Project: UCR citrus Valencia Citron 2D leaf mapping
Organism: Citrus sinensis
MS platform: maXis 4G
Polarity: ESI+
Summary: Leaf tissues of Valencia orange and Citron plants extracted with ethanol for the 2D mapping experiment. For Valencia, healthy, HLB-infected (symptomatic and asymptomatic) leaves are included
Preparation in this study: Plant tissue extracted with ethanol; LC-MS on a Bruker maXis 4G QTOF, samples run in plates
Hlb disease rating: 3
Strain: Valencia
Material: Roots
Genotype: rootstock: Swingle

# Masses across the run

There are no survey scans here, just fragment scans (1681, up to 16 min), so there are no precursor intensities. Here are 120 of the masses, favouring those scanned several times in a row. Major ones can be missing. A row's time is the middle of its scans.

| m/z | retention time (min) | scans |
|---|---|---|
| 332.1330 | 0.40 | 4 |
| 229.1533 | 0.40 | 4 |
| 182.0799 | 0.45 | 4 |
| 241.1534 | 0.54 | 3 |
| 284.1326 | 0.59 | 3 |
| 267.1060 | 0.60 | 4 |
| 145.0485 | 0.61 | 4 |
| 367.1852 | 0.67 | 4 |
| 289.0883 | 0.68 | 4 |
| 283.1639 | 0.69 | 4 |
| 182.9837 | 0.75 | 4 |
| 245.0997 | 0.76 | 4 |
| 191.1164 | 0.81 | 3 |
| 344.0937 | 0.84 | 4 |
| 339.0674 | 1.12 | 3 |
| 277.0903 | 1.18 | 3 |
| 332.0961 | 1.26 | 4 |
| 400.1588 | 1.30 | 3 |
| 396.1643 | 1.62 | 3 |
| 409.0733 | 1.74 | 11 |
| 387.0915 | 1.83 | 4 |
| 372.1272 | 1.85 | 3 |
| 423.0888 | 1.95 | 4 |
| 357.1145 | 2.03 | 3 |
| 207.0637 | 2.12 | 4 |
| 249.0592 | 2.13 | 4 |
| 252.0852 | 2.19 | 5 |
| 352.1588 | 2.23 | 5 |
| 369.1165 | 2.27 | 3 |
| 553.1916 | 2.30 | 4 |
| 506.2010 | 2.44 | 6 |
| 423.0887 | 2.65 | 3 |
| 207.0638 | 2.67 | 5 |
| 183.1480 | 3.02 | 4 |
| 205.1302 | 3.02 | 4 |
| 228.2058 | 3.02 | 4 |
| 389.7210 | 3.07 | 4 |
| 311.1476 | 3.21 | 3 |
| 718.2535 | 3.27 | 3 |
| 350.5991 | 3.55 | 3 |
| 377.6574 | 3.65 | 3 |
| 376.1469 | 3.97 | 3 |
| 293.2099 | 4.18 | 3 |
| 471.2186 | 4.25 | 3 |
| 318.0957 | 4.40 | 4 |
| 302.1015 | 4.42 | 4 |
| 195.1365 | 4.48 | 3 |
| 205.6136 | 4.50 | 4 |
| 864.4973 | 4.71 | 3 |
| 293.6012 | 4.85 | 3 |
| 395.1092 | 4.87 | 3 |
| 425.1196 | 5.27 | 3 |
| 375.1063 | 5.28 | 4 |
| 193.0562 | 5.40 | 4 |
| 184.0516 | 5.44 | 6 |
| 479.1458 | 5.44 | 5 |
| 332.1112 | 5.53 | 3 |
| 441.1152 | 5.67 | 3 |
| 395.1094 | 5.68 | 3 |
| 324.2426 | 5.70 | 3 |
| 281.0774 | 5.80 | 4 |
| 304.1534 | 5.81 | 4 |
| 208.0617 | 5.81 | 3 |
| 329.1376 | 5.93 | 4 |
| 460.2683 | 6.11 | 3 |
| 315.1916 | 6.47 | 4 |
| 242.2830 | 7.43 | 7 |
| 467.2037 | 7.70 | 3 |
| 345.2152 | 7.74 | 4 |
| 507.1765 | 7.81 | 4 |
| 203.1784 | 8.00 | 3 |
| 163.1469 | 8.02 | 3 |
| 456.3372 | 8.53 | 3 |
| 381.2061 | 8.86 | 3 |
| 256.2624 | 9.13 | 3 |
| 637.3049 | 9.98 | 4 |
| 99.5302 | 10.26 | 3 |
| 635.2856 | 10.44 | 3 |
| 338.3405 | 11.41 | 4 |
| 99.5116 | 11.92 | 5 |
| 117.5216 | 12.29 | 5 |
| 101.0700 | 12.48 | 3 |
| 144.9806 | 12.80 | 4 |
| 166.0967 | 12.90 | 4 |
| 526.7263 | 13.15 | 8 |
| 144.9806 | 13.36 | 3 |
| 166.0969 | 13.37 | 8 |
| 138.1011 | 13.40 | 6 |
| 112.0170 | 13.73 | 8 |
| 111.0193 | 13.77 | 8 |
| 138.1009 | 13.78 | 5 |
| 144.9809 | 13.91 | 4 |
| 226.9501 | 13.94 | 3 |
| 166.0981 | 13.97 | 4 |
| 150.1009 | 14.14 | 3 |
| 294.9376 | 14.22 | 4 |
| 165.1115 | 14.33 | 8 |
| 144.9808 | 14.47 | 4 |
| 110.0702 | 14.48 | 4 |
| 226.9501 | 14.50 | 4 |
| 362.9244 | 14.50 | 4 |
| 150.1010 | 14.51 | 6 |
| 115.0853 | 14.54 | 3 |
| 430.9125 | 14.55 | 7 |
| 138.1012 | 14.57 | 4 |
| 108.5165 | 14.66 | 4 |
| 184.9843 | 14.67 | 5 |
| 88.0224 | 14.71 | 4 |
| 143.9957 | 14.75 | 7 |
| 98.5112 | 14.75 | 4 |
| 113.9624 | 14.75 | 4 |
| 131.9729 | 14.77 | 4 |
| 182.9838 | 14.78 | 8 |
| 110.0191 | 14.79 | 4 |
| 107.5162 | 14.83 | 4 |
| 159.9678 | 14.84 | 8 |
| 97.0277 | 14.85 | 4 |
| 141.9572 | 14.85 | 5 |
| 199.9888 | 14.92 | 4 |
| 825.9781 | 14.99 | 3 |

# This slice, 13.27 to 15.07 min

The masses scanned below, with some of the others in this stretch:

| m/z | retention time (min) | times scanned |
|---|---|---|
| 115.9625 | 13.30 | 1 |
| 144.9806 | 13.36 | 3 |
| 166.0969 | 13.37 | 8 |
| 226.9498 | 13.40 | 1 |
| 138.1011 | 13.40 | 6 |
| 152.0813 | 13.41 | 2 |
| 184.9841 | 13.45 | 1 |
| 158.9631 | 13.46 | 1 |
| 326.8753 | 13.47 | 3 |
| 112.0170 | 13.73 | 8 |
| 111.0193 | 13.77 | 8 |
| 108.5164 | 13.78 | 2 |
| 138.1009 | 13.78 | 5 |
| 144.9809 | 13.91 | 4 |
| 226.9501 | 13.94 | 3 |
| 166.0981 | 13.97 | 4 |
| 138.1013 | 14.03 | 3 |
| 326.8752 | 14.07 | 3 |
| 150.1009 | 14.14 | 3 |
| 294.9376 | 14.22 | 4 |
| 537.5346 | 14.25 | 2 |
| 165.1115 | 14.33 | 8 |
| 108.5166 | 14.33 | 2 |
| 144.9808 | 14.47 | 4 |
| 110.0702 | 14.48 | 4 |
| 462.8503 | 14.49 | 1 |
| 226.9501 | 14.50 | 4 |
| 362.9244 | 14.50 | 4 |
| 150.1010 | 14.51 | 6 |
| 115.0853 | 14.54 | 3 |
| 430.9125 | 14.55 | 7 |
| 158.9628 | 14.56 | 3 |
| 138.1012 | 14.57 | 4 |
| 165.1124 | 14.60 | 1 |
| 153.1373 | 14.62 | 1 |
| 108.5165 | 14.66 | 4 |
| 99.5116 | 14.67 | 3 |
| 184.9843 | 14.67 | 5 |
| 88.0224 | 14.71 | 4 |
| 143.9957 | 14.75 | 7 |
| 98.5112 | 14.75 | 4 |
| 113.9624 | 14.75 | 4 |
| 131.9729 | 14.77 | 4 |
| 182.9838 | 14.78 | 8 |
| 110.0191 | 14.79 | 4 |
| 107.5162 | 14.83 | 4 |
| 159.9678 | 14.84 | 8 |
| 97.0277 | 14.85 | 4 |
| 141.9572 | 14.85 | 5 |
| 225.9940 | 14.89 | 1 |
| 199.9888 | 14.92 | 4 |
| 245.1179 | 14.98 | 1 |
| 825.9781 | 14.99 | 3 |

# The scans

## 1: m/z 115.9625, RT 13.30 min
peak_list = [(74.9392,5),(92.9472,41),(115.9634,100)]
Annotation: Reads as inorganic or metal-containing ion. A better scan would help confirm this. Estimated probability 0.77.

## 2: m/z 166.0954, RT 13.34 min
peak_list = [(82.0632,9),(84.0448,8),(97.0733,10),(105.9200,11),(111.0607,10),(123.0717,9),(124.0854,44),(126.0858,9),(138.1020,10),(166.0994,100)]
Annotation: Small ions: 84.0448 C4H6NO+. Often a marker: 84.0448 (glutamate or glutamine fragment); isomers are possible.

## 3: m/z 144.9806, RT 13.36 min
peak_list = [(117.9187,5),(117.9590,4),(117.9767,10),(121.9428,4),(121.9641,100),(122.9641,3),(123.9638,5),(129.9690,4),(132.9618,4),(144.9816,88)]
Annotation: Reads as inorganic or metal-containing ion. Estimated probability 0.80.

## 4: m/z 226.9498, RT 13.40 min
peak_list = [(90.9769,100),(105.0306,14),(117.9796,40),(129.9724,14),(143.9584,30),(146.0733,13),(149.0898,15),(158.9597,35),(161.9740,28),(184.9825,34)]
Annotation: Reads as salt cluster ion. A better scan would help confirm this. Estimated probability 0.73.

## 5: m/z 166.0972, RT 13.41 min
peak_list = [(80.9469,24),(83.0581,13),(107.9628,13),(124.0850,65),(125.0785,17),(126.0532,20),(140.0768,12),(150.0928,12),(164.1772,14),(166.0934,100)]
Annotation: Losses from the precursor: C2H2O to 124.0850.

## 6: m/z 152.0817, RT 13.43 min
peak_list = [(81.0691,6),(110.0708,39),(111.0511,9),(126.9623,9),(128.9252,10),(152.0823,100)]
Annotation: C7H10N3O+; most likely C7H9N3O as [M+H]+. No structure assigned. Estimated probability 0.90.
Peak formulas, by exact mass: 152.0823 precursor; 110.0708 C5H8N3+ (C2H2O lost); 81.0691 C6H9+ (CHN3O lost)
Structure candidates for C7H9N3O [M+H]+, most likely first: N-(5-methylpyridazin-4-yl)acetamide, CC(=O)Nc1cnncc1C, p=0.06; N-(4-amino-3-pyridinyl)acetamide, CC(=O)Nc1cnccc1N, p=0.03; 1-(5-methyl-1,2,4-triazin-6-yl)propan-2-one, CC(=O)Cc1nncnc1C, p=0.03; none of these, p=0.88

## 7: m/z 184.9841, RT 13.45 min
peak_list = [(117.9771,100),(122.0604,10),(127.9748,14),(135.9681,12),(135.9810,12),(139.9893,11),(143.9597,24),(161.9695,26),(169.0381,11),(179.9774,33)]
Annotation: Reads as inorganic or metal-containing ion. A better scan would help confirm this. Estimated probability 0.78.

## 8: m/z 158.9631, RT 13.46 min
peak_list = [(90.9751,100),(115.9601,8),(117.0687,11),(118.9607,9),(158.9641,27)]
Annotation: Reads as salt cluster ion. A better scan would help confirm this. Estimated probability 0.95.

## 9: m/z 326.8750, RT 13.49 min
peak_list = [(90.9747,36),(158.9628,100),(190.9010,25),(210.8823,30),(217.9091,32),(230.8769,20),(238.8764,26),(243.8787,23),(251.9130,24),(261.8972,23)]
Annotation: Reads as inorganic or metal-containing ion. A better scan would help confirm this. Estimated probability 0.63.

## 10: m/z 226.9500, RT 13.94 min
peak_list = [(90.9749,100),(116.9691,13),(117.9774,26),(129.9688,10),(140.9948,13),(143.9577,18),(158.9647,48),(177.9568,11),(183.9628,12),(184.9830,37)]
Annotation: Reads as salt cluster ion. Estimated probability 0.80.

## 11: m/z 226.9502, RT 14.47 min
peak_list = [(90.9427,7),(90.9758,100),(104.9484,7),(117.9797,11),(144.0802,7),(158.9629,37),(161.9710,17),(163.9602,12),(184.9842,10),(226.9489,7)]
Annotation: Reads as salt cluster ion. Estimated probability 0.80.

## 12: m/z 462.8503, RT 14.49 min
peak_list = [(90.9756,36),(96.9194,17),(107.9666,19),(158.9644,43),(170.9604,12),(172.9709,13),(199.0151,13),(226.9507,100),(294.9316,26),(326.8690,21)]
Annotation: Reads as inorganic or metal-containing ion. A better scan would help confirm this. Estimated probability 0.66.

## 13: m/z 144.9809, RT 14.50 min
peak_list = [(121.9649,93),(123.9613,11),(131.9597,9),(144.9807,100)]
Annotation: Reads as inorganic or metal-containing ion. Estimated probability 0.80.

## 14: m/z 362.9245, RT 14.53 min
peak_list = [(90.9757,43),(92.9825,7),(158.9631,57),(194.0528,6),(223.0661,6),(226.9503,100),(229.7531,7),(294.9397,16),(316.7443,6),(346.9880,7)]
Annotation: Reads as salt cluster ion. Estimated probability 0.80.

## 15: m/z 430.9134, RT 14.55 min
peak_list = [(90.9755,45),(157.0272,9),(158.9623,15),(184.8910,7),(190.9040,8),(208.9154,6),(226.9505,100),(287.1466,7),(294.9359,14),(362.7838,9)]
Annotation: Reads as salt cluster ion. Estimated probability 0.80.

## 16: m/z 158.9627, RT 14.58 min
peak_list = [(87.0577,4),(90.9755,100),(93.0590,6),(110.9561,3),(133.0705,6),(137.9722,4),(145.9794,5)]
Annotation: Reads as salt cluster ion. Estimated probability 0.80.

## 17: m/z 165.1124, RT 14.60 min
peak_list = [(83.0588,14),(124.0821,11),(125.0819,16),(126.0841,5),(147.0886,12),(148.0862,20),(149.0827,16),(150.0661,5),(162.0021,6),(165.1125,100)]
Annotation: The ion is C8H13N4+. A better scan would help confirm this.

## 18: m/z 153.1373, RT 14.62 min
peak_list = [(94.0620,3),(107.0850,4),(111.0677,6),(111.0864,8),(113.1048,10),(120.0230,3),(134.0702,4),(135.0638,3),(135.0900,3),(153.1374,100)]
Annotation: Tentative composition C9H17N2+. A better scan would help confirm this.

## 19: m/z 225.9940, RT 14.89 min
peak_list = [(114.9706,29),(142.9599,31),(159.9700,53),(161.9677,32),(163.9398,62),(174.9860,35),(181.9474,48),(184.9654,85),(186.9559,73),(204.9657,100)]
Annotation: Reads as inorganic or metal-containing ion. A better scan would help confirm this. Estimated probability 0.78.

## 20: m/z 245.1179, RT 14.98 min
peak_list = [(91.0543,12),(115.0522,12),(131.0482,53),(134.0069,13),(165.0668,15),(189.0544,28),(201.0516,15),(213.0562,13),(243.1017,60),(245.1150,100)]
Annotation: C15H17O3+; most likely C15H16O3 as [M+H]+. No structure assigned.

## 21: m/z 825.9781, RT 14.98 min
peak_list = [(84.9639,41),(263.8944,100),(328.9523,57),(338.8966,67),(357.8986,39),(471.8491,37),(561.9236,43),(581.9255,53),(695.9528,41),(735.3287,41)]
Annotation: Unknown.

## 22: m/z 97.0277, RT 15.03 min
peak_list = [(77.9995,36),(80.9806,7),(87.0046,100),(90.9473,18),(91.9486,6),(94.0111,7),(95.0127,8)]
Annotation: Tentative composition C5H5O2+. A better scan would help confirm this. Some main peaks are unassigned, so the spectrum may be mixed.

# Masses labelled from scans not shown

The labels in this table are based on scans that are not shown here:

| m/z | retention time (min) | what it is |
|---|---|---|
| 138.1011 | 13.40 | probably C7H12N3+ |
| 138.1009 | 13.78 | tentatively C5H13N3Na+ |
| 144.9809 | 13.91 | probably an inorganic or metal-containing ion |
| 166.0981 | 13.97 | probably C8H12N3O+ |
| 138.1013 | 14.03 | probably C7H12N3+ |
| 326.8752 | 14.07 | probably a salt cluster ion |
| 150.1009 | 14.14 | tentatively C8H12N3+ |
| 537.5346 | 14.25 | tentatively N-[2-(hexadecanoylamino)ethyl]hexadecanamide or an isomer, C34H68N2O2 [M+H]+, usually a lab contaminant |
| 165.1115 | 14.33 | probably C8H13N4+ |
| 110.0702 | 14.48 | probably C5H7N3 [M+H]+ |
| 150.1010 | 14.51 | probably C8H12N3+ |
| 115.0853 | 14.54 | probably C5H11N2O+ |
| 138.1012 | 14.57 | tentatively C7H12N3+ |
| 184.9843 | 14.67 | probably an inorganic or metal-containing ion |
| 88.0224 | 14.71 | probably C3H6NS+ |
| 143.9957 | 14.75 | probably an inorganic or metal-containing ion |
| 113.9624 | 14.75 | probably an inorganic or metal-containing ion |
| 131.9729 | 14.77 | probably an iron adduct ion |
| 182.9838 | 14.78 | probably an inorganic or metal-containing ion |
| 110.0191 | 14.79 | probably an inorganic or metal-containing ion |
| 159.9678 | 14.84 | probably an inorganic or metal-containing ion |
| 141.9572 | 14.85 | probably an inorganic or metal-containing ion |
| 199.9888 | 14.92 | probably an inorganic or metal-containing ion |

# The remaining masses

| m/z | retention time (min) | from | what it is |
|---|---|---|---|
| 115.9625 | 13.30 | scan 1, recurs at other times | probably an inorganic or metal-containing ion (perhaps background, or a peak's tail) |
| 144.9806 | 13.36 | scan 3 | probably an inorganic or metal-containing ion |
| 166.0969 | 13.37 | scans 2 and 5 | no label |
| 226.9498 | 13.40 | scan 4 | probably a salt cluster ion |
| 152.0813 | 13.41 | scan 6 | probably C7H9N3O [M+H]+ |
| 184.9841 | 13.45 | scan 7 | probably an inorganic or metal-containing ion |
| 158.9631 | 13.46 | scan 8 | probably a salt cluster ion |
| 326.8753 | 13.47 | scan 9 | probably an inorganic or metal-containing ion |
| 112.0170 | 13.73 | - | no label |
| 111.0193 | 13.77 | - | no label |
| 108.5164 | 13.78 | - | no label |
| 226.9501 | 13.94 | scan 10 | probably a salt cluster ion |
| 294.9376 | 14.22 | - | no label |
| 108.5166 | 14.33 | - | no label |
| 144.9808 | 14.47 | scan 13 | probably an inorganic or metal-containing ion |
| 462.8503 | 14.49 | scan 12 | probably an inorganic or metal-containing ion |
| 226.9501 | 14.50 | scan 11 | probably a salt cluster ion |
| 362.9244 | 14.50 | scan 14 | probably a salt cluster ion |
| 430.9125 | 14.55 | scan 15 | probably a salt cluster ion |
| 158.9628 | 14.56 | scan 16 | probably a salt cluster ion |
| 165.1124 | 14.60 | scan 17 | probably C8H13N4+ |
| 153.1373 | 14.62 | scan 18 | tentatively C9H17N2+ |
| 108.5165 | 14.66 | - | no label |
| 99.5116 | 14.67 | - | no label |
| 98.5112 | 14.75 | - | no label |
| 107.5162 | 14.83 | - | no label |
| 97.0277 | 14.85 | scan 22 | tentatively C5H5O2+ (the spectrum may be mixed) |
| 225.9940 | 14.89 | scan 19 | probably an inorganic or metal-containing ion |
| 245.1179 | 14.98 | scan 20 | probably C15H16O3 [M+H]+ |
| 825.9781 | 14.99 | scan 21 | no label |